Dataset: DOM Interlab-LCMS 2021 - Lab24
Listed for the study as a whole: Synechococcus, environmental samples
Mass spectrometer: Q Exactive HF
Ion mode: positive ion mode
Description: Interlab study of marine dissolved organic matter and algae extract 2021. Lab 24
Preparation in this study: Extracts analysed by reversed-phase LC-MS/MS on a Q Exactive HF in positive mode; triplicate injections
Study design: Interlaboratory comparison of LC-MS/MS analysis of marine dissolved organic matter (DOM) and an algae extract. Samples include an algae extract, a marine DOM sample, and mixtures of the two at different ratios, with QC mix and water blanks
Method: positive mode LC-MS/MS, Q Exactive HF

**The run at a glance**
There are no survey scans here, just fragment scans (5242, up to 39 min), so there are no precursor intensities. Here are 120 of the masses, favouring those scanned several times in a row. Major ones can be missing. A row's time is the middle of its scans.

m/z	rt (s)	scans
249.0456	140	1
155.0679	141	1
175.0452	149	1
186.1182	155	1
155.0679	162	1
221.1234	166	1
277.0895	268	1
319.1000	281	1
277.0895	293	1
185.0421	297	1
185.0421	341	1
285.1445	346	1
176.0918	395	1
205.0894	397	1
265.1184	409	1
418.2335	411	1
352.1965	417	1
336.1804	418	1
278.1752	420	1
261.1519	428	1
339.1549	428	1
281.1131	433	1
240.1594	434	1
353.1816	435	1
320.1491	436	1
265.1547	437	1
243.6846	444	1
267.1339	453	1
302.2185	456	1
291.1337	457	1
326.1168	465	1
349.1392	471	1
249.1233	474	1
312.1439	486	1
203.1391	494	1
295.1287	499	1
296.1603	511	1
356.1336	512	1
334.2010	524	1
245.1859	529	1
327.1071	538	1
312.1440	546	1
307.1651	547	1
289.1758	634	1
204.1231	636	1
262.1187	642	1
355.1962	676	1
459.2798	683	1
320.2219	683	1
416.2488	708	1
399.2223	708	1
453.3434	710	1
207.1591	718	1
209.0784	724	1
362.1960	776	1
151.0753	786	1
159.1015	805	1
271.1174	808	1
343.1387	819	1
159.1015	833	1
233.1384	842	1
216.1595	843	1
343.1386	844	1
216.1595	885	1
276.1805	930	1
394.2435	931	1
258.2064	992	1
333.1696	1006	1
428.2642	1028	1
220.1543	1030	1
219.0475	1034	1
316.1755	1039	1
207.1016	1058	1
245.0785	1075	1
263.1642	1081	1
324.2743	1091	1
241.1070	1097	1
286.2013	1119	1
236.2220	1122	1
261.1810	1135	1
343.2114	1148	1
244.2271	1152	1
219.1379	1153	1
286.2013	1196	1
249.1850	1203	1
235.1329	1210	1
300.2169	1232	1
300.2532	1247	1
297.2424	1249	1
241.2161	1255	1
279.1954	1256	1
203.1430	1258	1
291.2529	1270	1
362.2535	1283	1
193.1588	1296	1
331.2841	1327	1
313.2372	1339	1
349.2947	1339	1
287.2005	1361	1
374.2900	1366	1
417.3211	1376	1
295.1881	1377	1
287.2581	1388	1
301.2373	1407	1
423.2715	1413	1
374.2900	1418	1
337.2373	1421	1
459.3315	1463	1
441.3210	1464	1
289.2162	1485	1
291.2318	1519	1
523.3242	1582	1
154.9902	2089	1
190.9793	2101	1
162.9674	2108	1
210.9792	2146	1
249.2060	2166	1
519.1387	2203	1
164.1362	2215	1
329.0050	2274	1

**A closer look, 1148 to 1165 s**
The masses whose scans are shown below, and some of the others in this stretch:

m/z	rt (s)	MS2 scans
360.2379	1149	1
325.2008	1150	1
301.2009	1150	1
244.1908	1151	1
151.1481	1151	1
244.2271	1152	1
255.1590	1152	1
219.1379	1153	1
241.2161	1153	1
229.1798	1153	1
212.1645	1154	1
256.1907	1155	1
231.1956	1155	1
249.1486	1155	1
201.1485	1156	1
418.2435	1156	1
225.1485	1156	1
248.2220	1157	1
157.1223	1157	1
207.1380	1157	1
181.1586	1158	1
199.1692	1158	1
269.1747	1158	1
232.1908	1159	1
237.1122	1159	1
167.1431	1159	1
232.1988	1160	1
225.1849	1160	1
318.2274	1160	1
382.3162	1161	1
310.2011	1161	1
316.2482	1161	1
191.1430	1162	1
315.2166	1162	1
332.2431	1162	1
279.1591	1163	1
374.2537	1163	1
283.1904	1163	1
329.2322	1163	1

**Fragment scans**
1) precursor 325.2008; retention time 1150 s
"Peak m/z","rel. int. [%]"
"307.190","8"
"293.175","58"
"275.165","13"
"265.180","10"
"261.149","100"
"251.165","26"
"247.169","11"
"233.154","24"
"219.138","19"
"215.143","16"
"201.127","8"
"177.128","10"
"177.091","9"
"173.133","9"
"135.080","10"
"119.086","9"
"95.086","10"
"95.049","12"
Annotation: Composition C18H29O5+; not identified further.
Peak formulas, by exact mass:
95.049 C6H7O+
95.086 C7H11+
119.086 C9H11+
135.080 C9H11O+
173.133 C13H17+
177.091 C11H13O2+
177.128 C12H17O+
215.143 C15H19O+
219.138 C14H19O2+
233.154 C15H21O2+ (C3H8O3 lost)
247.169 C16H23O2+ (C2H6O3 lost)
251.165 C15H23O3+ (C3H6O2 lost)
261.149 C16H21O3+
265.180 C16H25O3+ (C2H4O2 lost)
275.165 C17H23O3+
293.175 C17H25O4+ (CH4O lost)
307.190 C18H27O4+ (H2O lost)

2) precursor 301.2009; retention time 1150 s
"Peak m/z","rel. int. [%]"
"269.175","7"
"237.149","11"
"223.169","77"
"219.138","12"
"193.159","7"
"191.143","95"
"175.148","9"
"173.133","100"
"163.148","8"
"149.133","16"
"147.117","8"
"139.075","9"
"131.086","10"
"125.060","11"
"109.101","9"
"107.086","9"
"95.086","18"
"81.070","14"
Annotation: Ion C16H29O5+, likely [M+H]+ of C16H28O5; structure open.
Peak formulas, by exact mass:
81.070 C6H9+
95.086 C7H11+
107.086 C8H11+
109.101 C8H13+
125.060 C7H9O2+
131.086 C10H11+
139.075 C8H11O2+
147.117 C11H15+
149.133 C11H17+
163.148 C12H19+
173.133 C13H17+
175.148 C13H19+
191.143 C13H19O+
193.159 C13H21O+
219.138 C14H19O2+
223.169 C14H23O2+ (C2H6O3 lost)
237.149 C14H21O3+
269.175 C15H25O4+ (CH4O lost)

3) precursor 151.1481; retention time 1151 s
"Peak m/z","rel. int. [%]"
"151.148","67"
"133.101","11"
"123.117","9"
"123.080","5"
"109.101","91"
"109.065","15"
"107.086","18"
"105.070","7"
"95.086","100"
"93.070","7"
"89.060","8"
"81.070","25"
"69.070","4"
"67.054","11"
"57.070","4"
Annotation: Composition C11H19+; not identified further.
Peak formulas, by exact mass:
57.070 C4H9+ (C7H10 lost)
67.054 C5H7+ (C6H12 lost)
69.070 C5H9+ (C6H10 lost)
81.070 C6H9+ (C5H10 lost)
93.070 C7H9+ (C4H10 lost)
95.086 C7H11+ (C4H8 lost)
107.086 C8H11+ (C3H8 lost)
109.101 C8H13+ (C3H6 lost)
123.117 C9H15+ (C2H4 lost)
151.148 precursor

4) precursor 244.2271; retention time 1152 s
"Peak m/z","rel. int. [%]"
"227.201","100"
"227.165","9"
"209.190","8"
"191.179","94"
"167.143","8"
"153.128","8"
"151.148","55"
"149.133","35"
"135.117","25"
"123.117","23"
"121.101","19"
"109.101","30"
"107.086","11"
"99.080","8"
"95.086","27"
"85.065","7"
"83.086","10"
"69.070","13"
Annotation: Composition C14H30NO2+; not identified further.
Peak formulas, by exact mass:
69.070 C5H9+
83.086 C6H11+
85.065 C5H9O+
95.086 C7H11+
99.080 C6H11O+
107.086 C8H11+
109.101 C8H13+
121.101 C9H13+
123.117 C9H15+
149.133 C11H17+
151.148 C11H19+
167.143 C11H19O+
191.179 C14H23+ (2 H2O + NH3 lost)
209.190 C14H25O+ (H2O + NH3 lost)
227.201 C14H27O2+ (NH3 lost)

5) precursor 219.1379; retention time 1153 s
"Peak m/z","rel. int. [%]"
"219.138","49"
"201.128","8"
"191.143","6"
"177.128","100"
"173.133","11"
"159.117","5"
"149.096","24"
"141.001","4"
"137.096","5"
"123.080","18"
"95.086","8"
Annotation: Composition C14H19O2+; not identified further.
Peak formulas, by exact mass:
95.086 C7H11+
123.080 C8H11O+ (C6H8O lost)
137.096 C9H13O+ (C5H6O lost)
149.096 C10H13O+ (C4H6O lost)
159.117 C12H15+ (C2H4O2 lost)
173.133 C13H17+ (CH2O2 lost)
177.128 C12H17O+ (C2H2O lost)
191.143 C13H19O+ (CO lost)
201.128 C14H17O+ (H2O lost)
219.138 precursor

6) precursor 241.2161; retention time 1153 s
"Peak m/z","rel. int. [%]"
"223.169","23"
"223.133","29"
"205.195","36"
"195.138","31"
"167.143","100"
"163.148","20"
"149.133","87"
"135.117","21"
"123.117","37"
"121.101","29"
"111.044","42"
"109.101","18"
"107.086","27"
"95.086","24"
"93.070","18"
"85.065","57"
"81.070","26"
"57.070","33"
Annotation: Ion C15H29O2+, likely [M+H]+ of C15H28O2; structure open.
Peak formulas, by exact mass:
57.070 C4H9+
81.070 C6H9+
85.065 C5H9O+
93.070 C7H9+
95.086 C7H11+
107.086 C8H11+
109.101 C8H13+
121.101 C9H13+
123.117 C9H15+
163.148 C12H19+
167.143 C11H19O+ (C4H10O lost)
205.195 C15H25+ (2 H2O lost)

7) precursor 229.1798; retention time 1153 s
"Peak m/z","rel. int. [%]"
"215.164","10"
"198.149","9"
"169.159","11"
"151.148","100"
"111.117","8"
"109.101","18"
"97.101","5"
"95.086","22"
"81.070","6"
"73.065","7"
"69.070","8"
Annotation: Level 3: related to the [M+H]+ ion of 3-hydroxy-8-undecenoic acid, CCC=CCCCCC(O)CC(=O)O, with +C2H4 (+28.0313 Da). Likely C13H24O3, observed as [M+H]+. The link is tentative.
Peak formulas, by exact mass:
69.070 C5H9+
81.070 C6H9+
95.086 C7H11+
97.101 C7H13+
109.101 C8H13+
111.117 C8H15+
151.148 C11H19+ (C2H6O3 lost)
169.159 C11H21O+ (C2H4O2 lost)

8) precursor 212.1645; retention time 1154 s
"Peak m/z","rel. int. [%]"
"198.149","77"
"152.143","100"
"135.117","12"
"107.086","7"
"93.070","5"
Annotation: Composition C12H22NO2+; not identified further.
Peak formulas, by exact mass:
93.070 C7H9+
107.086 C8H11+
135.117 C10H15+ (C2H7NO2 lost)
152.143 C10H18N+ (C2H4O2 lost)
198.149 C11H20NO2+ (CH2 lost)

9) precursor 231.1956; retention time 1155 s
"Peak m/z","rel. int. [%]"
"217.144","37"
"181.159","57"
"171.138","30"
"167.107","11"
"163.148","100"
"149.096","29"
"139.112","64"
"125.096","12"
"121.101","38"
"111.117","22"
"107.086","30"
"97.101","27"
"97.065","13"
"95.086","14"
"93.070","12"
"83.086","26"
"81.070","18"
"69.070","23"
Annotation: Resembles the [M+H]+ spectrum of 12-Hydroxy lauric acid (O=C(O)CCCCCCCCCCCO, m/z 217.1798); the precursor differs by +CH2. Likely C13H26O3, observed as [M+H]+. The link is tentative.
Peak formulas, by exact mass:
69.070 C5H9+
81.070 C6H9+
83.086 C6H11+
93.070 C7H9+
95.086 C7H11+
97.065 C6H9O+
97.101 C7H13+
107.086 C8H11+
111.117 C8H15+
121.101 C9H13+
125.096 C8H13O+
163.148 C12H19+
181.159 C12H21O+

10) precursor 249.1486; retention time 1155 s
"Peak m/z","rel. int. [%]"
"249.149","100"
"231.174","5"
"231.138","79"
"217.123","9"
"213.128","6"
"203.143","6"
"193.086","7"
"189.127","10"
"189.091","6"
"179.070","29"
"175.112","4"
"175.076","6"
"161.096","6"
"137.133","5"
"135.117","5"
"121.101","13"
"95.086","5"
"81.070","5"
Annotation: Ion C15H21O3+, likely [M+H]+ of C15H20O3; structure open.
Peak formulas, by exact mass:
81.070 C6H9+
95.086 C7H11+
121.101 C9H13+
135.117 C10H15+
137.133 C10H17+
161.096 C11H13O+ (C4H8O2 lost)
175.076 C11H11O2+ (C4H10O lost)
175.112 C12H15O+ (C3H6O2 lost)
179.070 C10H11O3+ (C5H10 lost)
189.091 C12H13O2+ (C3H8O lost)
189.127 C13H17O+ (C2H4O2 lost)
193.086 C11H13O3+ (C4H8 lost)
203.143 C14H19O+ (CH2O2 lost)
213.128 C15H17O+ (2 H2O lost)
217.123 C14H17O2+ (CH4O lost)
231.138 C15H19O2+ (H2O lost)
249.149 precursor

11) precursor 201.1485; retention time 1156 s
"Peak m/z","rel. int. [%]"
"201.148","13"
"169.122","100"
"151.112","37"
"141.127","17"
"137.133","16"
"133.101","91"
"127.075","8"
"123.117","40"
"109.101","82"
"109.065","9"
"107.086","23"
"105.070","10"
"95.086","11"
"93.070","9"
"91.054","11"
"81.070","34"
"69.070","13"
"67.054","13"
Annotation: Ion C11H21O3+, likely [M+H]+ of C11H20O3; structure open.
Possible structures for C11H20O3 [M+H]+ (probability):
Methyl 9-oxodecanoate, COC(=O)CCCCCCCC(C)=O (12%)
methyl (2S,4S,6R)-2,4,6-trimethyl-7-oxoheptanoate, COC(=O)C(C)CC(C)CC(C)C=O (5%)
other (83%)
Peak formulas, by exact mass:
67.054 C5H7+
69.070 C5H9+
81.070 C6H9+
91.054 C7H7+
93.070 C7H9+
95.086 C7H11+
105.070 C8H9+
107.086 C8H11+
109.065 C7H9O+
109.101 C8H13+ (C3H8O3 lost)
123.117 C9H15+ (C2H6O3 lost)
127.075 C7H11O2+ (C4H10O lost)
133.101 C10H13+
137.133 C10H17+ (CH2O2 + H2O lost)
141.127 C9H17O+ (C2H4O2 lost)
151.112 C10H15O+
169.122 C10H17O2+ (CH4O lost)
201.148 precursor

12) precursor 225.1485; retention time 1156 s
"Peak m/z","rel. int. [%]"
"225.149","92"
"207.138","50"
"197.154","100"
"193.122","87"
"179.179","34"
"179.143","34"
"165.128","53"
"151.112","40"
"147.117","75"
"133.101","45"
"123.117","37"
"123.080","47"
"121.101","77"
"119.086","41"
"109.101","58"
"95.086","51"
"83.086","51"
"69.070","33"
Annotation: Composition C13H21O3+; not identified further.
Possible structures for C13H20O3 [M+H]+ (probability):
Methyl jasmonate, CCC=CCC1C(=O)CCC1CC(=O)OC (19%)
other (81%)
Peak formulas, by exact mass:
69.070 C5H9+
83.086 C6H11+
95.086 C7H11+
109.101 C8H13+
119.086 C9H11+
121.101 C9H13+
123.080 C8H11O+
123.117 C9H15+
133.101 C10H13+ (C3H8O3 lost)
147.117 C11H15+ (C2H6O3 lost)
151.112 C10H15O+ (C3H6O2 lost)
165.128 C11H17O+ (C2H4O2 lost)
179.143 C12H19O+ (CH2O2 lost)
193.122 C12H17O2+ (CH4O lost)
197.154 C12H21O2+ (CO lost)
207.138 C13H19O2+ (H2O lost)
225.149 precursor

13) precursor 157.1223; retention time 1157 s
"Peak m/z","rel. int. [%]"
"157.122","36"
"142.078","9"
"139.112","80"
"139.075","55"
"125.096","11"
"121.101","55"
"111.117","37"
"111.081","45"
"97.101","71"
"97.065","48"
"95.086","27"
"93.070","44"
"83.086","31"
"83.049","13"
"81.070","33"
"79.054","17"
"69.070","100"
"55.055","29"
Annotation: Composition C9H17O2+; not identified further.
Peak formulas, by exact mass:
55.055 C4H7+
69.070 C5H9+ (C4H8O2 lost)
79.054 C6H7+
81.070 C6H9+ (C3H8O2 lost)
83.049 C5H7O+ (C4H10O lost)
83.086 C6H11+ (C3H6O2 lost)
93.070 C7H9+
95.086 C7H11+ (C2H6O2 lost)
97.065 C6H9O+ (C3H8O lost)
97.101 C7H13+ (C2H4O2 lost)
111.081 C7H11O+ (C2H6O lost)
111.117 C8H15+ (CH2O2 lost)
121.101 C9H13+ (2 H2O lost)
125.096 C8H13O+ (CH4O lost)
139.112 C9H15O+ (H2O lost)
157.122 precursor

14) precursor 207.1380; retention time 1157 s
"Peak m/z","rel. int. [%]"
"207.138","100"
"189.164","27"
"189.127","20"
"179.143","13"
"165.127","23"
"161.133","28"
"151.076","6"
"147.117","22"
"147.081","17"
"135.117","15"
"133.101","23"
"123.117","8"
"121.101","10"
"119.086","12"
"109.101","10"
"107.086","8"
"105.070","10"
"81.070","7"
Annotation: Composition C13H19O2+; not identified further.
Peak formulas, by exact mass:
81.070 C6H9+
105.070 C8H9+
107.086 C8H11+
109.101 C8H13+ (C5H6O2 lost)
119.086 C9H11+ (C4H8O2 lost)
121.101 C9H13+ (C4H6O2 lost)
123.117 C9H15+ (C4H4O2 lost)
133.101 C10H13+ (C3H6O2 lost)
135.117 C10H15+ (C3H4O2 lost)
147.081 C10H11O+ (C3H8O lost)
147.117 C11H15+ (C2H4O2 lost)
151.076 C9H11O2+ (C4H8 lost)
161.133 C12H17+ (CH2O2 lost)
165.127 C11H17O+ (C2H2O lost)
179.143 C12H19O+ (CO lost)
189.127 C13H17O+ (H2O lost)
207.138 precursor

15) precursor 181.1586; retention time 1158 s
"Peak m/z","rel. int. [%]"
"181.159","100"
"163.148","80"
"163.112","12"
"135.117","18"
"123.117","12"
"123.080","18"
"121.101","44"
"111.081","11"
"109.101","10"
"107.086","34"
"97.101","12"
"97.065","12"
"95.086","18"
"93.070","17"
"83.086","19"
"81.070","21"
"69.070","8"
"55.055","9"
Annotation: Composition C12H21O+; not identified further.
Peak formulas, by exact mass:
55.055 C4H7+
69.070 C5H9+
81.070 C6H9+
83.086 C6H11+ (C6H10O lost)
93.070 C7H9+ (C5H12O lost)
95.086 C7H11+ (C5H10O lost)
97.065 C6H9O+ (C6H12 lost)
97.101 C7H13+ (C5H8O lost)
107.086 C8H11+ (C4H10O lost)
109.101 C8H13+ (C4H8O lost)
111.081 C7H11O+ (C5H10 lost)
121.101 C9H13+ (C3H8O lost)
123.080 C8H11O+ (C4H10 lost)
123.117 C9H15+ (C3H6O lost)
135.117 C10H15+ (C2H6O lost)
163.148 C12H19+ (H2O lost)
181.159 precursor

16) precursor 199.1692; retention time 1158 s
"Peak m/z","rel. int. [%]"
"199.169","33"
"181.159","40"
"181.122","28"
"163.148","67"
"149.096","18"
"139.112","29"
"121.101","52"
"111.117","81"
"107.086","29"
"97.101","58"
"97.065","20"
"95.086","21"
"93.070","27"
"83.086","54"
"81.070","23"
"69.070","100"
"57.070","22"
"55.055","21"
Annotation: Composition C12H23O2+; not identified further.
Peak formulas, by exact mass:
55.055 C4H7+
57.070 C4H9+
69.070 C5H9+
81.070 C6H9+
83.086 C6H11+
93.070 C7H9+
95.086 C7H11+
97.065 C6H9O+
97.101 C7H13+
107.086 C8H11+
111.117 C8H15+ (C4H8O2 lost)
121.101 C9H13+
139.112 C9H15O+ (C3H8O lost)
163.148 C12H19+ (2 H2O lost)
181.159 C12H21O+ (H2O lost)
199.169 precursor

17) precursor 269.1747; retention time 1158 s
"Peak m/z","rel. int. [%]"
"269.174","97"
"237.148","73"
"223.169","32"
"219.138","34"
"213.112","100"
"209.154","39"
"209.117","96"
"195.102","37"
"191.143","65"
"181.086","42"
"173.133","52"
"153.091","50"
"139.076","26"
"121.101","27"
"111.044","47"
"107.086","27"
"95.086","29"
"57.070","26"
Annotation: Composition C15H25O4+; not identified further.
Peak formulas, by exact mass:
57.070 C4H9+
95.086 C7H11+
107.086 C8H11+
111.044 C6H7O2+
121.101 C9H13+
139.076 C8H11O2+
153.091 C9H13O2+
173.133 C13H17+
181.086 C10H13O3+ (C5H12O lost)
191.143 C13H19O+ (C2H6O3 lost)
195.102 C11H15O3+ (C4H10O lost)
209.117 C12H17O3+ (C3H8O lost)
209.154 C13H21O2+ (C2H4O2 lost)
213.112 C11H17O4+ (C4H8 lost)
219.138 C14H19O2+
223.169 C14H23O2+ (CH2O2 lost)
237.148 C14H21O3+ (CH4O lost)
269.174 precursor

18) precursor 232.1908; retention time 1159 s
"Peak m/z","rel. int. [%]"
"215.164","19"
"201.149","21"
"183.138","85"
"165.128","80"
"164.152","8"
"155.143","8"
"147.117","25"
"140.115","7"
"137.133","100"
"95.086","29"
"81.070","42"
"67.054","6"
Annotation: Composition C12H26NO3+; not identified further.
Peak formulas, by exact mass:
67.054 C5H7+
81.070 C6H9+
95.086 C7H11+
137.133 C10H17+
147.117 C11H15+
155.143 C10H19O+ (C2H7NO2 lost)
165.128 C11H17O+
183.138 C11H19O2+
201.149 C11H21O3+ (CH5N lost)
215.164 C12H23O3+ (NH3 lost)

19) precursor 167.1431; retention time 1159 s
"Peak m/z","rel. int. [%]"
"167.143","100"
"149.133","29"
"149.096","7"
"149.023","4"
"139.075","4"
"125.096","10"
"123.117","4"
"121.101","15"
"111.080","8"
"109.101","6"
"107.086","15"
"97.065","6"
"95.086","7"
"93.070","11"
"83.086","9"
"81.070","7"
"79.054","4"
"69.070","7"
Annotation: Composition C11H19O+; not identified further.
Peak formulas, by exact mass:
69.070 C5H9+ (C6H10O lost)
79.054 C6H7+ (C5H12O lost)
81.070 C6H9+ (C5H10O lost)
83.086 C6H11+ (C5H8O lost)
93.070 C7H9+ (C4H10O lost)
95.086 C7H11+ (C4H8O lost)
97.065 C6H9O+ (C5H10 lost)
107.086 C8H11+ (C3H8O lost)
109.101 C8H13+ (C3H6O lost)
111.080 C7H11O+ (C4H8 lost)
121.101 C9H13+ (C2H6O lost)
123.117 C9H15+ (C2H4O lost)
125.096 C8H13O+ (C3H6 lost)
149.133 C11H17+ (H2O lost)
167.143 precursor

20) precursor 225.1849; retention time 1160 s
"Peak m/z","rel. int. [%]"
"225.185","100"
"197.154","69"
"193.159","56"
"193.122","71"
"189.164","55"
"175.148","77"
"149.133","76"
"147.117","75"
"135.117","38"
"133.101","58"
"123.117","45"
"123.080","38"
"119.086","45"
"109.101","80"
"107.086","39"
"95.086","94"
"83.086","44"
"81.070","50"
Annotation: Composition C14H25O2+; not identified further.
Peak formulas, by exact mass:
81.070 C6H9+
83.086 C6H11+
95.086 C7H11+
107.086 C8H11+
109.101 C8H13+
119.086 C9H11+
123.080 C8H11O+
123.117 C9H15+
135.117 C10H15+ (C4H10O2 lost)
147.117 C11H15+
149.133 C11H17+ (C3H8O2 lost)
175.148 C13H19+
189.164 C14H21+ (2 H2O lost)
193.159 C13H21O+ (CH4O lost)
197.154 C12H21O2+ (C2H4 lost)
225.185 precursor

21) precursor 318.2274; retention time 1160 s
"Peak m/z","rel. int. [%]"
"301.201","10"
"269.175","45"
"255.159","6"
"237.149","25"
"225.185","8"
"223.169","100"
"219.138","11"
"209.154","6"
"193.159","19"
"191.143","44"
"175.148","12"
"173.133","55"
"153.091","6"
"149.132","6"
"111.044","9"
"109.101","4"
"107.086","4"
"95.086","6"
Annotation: Composition C16H32NO5+; not identified further.
Peak formulas, by exact mass:
95.086 C7H11+
107.086 C8H11+
109.101 C8H13+
111.044 C6H7O2+
149.132 C11H17+
153.091 C9H13O2+
173.133 C13H17+
175.148 C13H19+
191.143 C13H19O+
193.159 C13H21O+
209.154 C13H21O2+
219.138 C14H19O2+
223.169 C14H23O2+
225.185 C14H25O2+ (C2H7NO3 lost)
237.149 C14H21O3+
255.159 C14H23O4+
269.175 C15H25O4+
301.201 C16H29O5+ (NH3 lost)

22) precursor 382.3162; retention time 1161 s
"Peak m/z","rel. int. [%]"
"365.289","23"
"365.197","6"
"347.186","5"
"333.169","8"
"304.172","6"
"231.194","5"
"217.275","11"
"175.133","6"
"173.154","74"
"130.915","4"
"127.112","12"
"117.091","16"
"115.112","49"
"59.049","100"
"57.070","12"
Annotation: Ion C19H44NO6+, likely [M+NH4]+ of C19H40O6; structure open. Class: Organooxygen compounds.
Possible structures for C19H40O6 [M+NH4]+ (probability):
5,8,11,14-tetramethyl-4,7,10,13,16-pentaoxaicosan-2-ol, CCCCOCC(C)OCC(C)OCC(C)OCC(C)OCC(C)O (21%)
CCCCOC(C)COC(C)COC(C)COC(C)COC(C)CO (10%)
CC(C)COC(C)COC(C)COC(C)COC(C)COC(C)CO (6%)
other (63%)
Peak formulas, by exact mass:
57.070 C4H9+
59.049 C3H7O+
115.112 C7H15O+
117.091 C6H13O2+
127.112 C8H15O+
173.154 C10H21O2+
175.133 C9H19O3+
365.289 C19H41O6+ (NH3 lost)

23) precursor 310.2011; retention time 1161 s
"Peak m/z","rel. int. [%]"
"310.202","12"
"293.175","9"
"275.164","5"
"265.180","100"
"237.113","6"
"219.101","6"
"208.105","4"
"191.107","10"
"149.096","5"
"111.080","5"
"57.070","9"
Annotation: Composition C17H28NO4+; not identified further.
Peak formulas, by exact mass:
57.070 C4H9+
111.080 C7H11O+
149.096 C10H13O+
191.107 C12H15O2+
237.113 C13H17O4+ (C4H11N lost)
265.180 C16H25O3+ (CH3NO lost)
275.164 C17H23O3+ (H2O + NH3 lost)
293.175 C17H25O4+ (NH3 lost)
310.202 precursor

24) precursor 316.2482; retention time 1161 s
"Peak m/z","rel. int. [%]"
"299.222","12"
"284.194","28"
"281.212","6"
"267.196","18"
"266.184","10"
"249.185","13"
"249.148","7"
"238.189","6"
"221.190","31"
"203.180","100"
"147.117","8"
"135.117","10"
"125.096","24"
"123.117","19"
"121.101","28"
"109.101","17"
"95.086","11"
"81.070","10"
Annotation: Composition C17H34NO4+; not identified further.
Peak formulas, by exact mass:
81.070 C6H9+
95.086 C7H11+
109.101 C8H13+
121.101 C9H13+
123.117 C9H15+
125.096 C8H13O+
135.117 C10H15+
147.117 C11H15+
203.180 C15H23+
221.190 C15H25O+
249.185 C16H25O2+
267.196 C16H27O3+
281.212 C17H29O3+ (H2O + NH3 lost)
299.222 C17H31O4+ (NH3 lost)

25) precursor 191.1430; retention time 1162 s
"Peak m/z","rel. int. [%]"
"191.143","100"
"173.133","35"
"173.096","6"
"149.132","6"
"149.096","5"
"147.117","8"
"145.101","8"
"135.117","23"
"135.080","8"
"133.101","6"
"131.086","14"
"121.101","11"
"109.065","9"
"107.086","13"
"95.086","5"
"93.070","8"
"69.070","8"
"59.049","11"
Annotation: Composition C13H19O+; not identified further.
Peak formulas, by exact mass:
59.049 C3H7O+
69.070 C5H9+
93.070 C7H9+ (C6H10O lost)
95.086 C7H11+ (C6H8O lost)
107.086 C8H11+ (C5H8O lost)
109.065 C7H9O+ (C6H10 lost)
121.101 C9H13+ (C4H6O lost)
131.086 C10H11+ (C3H8O lost)
133.101 C10H13+ (C3H6O lost)
135.080 C9H11O+ (C4H8 lost)
135.117 C10H15+ (C3H4O lost)
145.101 C11H13+ (C2H6O lost)
147.117 C11H15+ (C2H4O lost)
149.096 C10H13O+ (C3H6 lost)
149.132 C11H17+ (C2H2O lost)
173.133 C13H17+ (H2O lost)
191.143 precursor

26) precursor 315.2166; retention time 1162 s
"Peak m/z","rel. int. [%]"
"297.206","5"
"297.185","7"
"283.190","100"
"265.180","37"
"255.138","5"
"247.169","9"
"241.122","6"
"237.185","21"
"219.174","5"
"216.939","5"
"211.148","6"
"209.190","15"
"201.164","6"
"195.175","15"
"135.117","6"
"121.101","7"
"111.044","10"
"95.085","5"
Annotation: Ion C17H31O5+, likely [M+H]+ of C17H30O5; structure open.
Peak formulas, by exact mass:
95.085 C7H11+
111.044 C6H7O2+
121.101 C9H13+
135.117 C10H15+
195.175 C13H23O+
201.164 C15H21+
209.190 C14H25O+
211.148 C16H19+
219.174 C15H23O+
237.185 C15H25O2+ (C2H6O3 lost)
247.169 C16H23O2+
265.180 C16H25O3+
283.190 C16H27O4+ (CH4O lost)
297.206 C17H29O4+ (H2O lost)

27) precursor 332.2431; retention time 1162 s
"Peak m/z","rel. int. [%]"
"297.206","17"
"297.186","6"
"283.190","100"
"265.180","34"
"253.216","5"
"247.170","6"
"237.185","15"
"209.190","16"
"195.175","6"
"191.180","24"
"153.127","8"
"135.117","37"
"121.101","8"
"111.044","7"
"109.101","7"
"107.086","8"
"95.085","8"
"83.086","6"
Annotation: Ion C17H34NO5+, likely [M+NH4]+ of C17H30O5; structure open.
Peak formulas, by exact mass:
83.086 C6H11+
95.085 C7H11+
107.086 C8H11+
109.101 C8H13+
111.044 C6H7O2+
121.101 C9H13+
135.117 C10H15+
153.127 C10H17O+
191.180 C14H23+
195.175 C13H23O+
209.190 C14H25O+
237.185 C15H25O2+
247.170 C16H23O2+
253.216 C16H29O2+ (CH5NO3 lost)
265.180 C16H25O3+
283.190 C16H27O4+
297.206 C17H29O4+ (H2O + NH3 lost)

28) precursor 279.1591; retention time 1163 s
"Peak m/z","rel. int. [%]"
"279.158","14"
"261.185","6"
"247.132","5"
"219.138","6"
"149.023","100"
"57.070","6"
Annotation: Composition C16H23O4+; not identified further. Class: Benzene and substituted derivatives. Possibly formed in the source.
Peak formulas, by exact mass:
57.070 C4H9+
149.023 C8H5O3+
219.138 C14H19O2+ (C2H4O2 lost)
247.132 C15H19O3+ (CH4O lost)
279.158 precursor

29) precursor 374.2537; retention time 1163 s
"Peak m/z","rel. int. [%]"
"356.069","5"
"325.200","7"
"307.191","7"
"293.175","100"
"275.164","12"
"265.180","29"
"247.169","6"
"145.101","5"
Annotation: Ion C19H36NO6+, likely [M+NH4]+ of C19H32O6; structure open.
Peak formulas, by exact mass:
145.101 C11H13+
247.169 C16H23O2+
265.180 C16H25O3+
275.164 C17H23O3+
293.175 C17H25O4+
307.191 C18H27O4+
325.200 C18H29O5+

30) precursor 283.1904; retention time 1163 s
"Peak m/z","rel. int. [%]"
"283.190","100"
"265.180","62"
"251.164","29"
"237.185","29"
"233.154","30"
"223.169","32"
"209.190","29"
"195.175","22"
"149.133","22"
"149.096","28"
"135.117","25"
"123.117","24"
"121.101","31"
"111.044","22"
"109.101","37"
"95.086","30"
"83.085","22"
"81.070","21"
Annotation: Composition C16H27O4+; not identified further.
Peak formulas, by exact mass:
81.070 C6H9+
83.085 C6H11+
95.086 C7H11+
109.101 C8H13+
111.044 C6H7O2+
121.101 C9H13+
123.117 C9H15+
135.117 C10H15+
149.096 C10H13O+
149.133 C11H17+
195.175 C13H23O+ (C3H4O3 lost)
209.190 C14H25O+ (C2H2O3 lost)
223.169 C14H23O2+ (C2H4O2 lost)
233.154 C15H21O2+
237.185 C15H25O2+ (CH2O2 lost)
251.164 C15H23O3+ (CH4O lost)
265.180 C16H25O3+ (H2O lost)
283.190 precursor

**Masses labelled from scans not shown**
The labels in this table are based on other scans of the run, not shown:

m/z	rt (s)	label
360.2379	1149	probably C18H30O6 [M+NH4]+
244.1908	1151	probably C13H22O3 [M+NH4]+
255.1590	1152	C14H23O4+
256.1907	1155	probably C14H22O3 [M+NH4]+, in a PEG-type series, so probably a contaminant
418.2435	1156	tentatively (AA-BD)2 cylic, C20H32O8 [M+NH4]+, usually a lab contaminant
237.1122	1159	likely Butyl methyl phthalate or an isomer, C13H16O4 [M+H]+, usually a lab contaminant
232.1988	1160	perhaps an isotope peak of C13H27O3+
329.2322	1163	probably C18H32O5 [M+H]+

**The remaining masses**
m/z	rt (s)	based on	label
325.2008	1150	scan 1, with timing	probably [M+H-H2O]+ of the molecule that gives 360.2379 (C18H30O6)
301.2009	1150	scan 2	probably C16H28O5 [M+H]+
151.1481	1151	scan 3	C11H19+
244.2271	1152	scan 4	C14H30NO2+
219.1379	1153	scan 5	C14H19O2+
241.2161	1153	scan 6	probably C15H28O2 [M+H]+
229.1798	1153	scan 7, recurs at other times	probably C13H24O3 [M+H]+ (perhaps background, or a peak's tail)
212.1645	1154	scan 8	C12H22NO2+, in a PEG-type series, so probably a contaminant
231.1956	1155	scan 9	probably C13H26O3 [M+H]+
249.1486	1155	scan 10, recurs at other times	probably C15H20O3 [M+H]+ (perhaps background, or a peak's tail)
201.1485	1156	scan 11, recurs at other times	probably C11H20O3 [M+H]+ (perhaps background, or a peak's tail)
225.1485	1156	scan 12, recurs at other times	C13H21O3+ (perhaps background, or a peak's tail)
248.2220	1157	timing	probably [M+NH4]+ of the molecule that gives 231.1956 (C13H26O3)
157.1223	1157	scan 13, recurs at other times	C9H17O2+ (perhaps background, or a peak's tail)
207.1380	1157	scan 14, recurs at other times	C13H19O2+ (perhaps background, or a peak's tail)
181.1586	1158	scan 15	C12H21O+
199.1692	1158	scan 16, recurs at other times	C12H23O2+ (perhaps background, or a peak's tail)
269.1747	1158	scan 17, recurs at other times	C15H25O4+ (perhaps background, or a peak's tail)
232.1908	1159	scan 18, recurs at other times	C12H26NO3+ (perhaps background, or a peak's tail)
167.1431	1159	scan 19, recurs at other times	C11H19O+ (perhaps background, or a peak's tail)
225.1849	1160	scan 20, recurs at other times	C14H25O2+ (perhaps background, or a peak's tail)
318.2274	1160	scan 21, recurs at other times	C16H32NO5+ (perhaps background, or a peak's tail)
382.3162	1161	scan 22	probably C19H40O6 [M+NH4]+
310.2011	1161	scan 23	C17H28NO4+
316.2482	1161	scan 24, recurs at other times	C17H34NO4+ (perhaps background, or a peak's tail)
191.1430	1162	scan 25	C13H19O+
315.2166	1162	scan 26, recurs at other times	probably C17H30O5 [M+H]+ (perhaps background, or a peak's tail)
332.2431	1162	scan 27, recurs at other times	probably C17H30O5 [M+NH4]+ (perhaps background, or a peak's tail)
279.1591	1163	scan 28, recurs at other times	C16H23O4+ (perhaps background, or a peak's tail)
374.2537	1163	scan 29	probably C19H32O6 [M+NH4]+
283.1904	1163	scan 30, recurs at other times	C16H27O4+ (perhaps background, or a peak's tail)

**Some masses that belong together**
- At 1149 s, 2 masses probably come from one molecule, C18H30O6: 360.2379 [M+NH4]+ and 325.2008 [M+H-H2O]+.
- At 1155 s, 2 masses probably come from one molecule, C13H26O3: 231.1956 [M+H]+ and 248.2220 [M+NH4]+.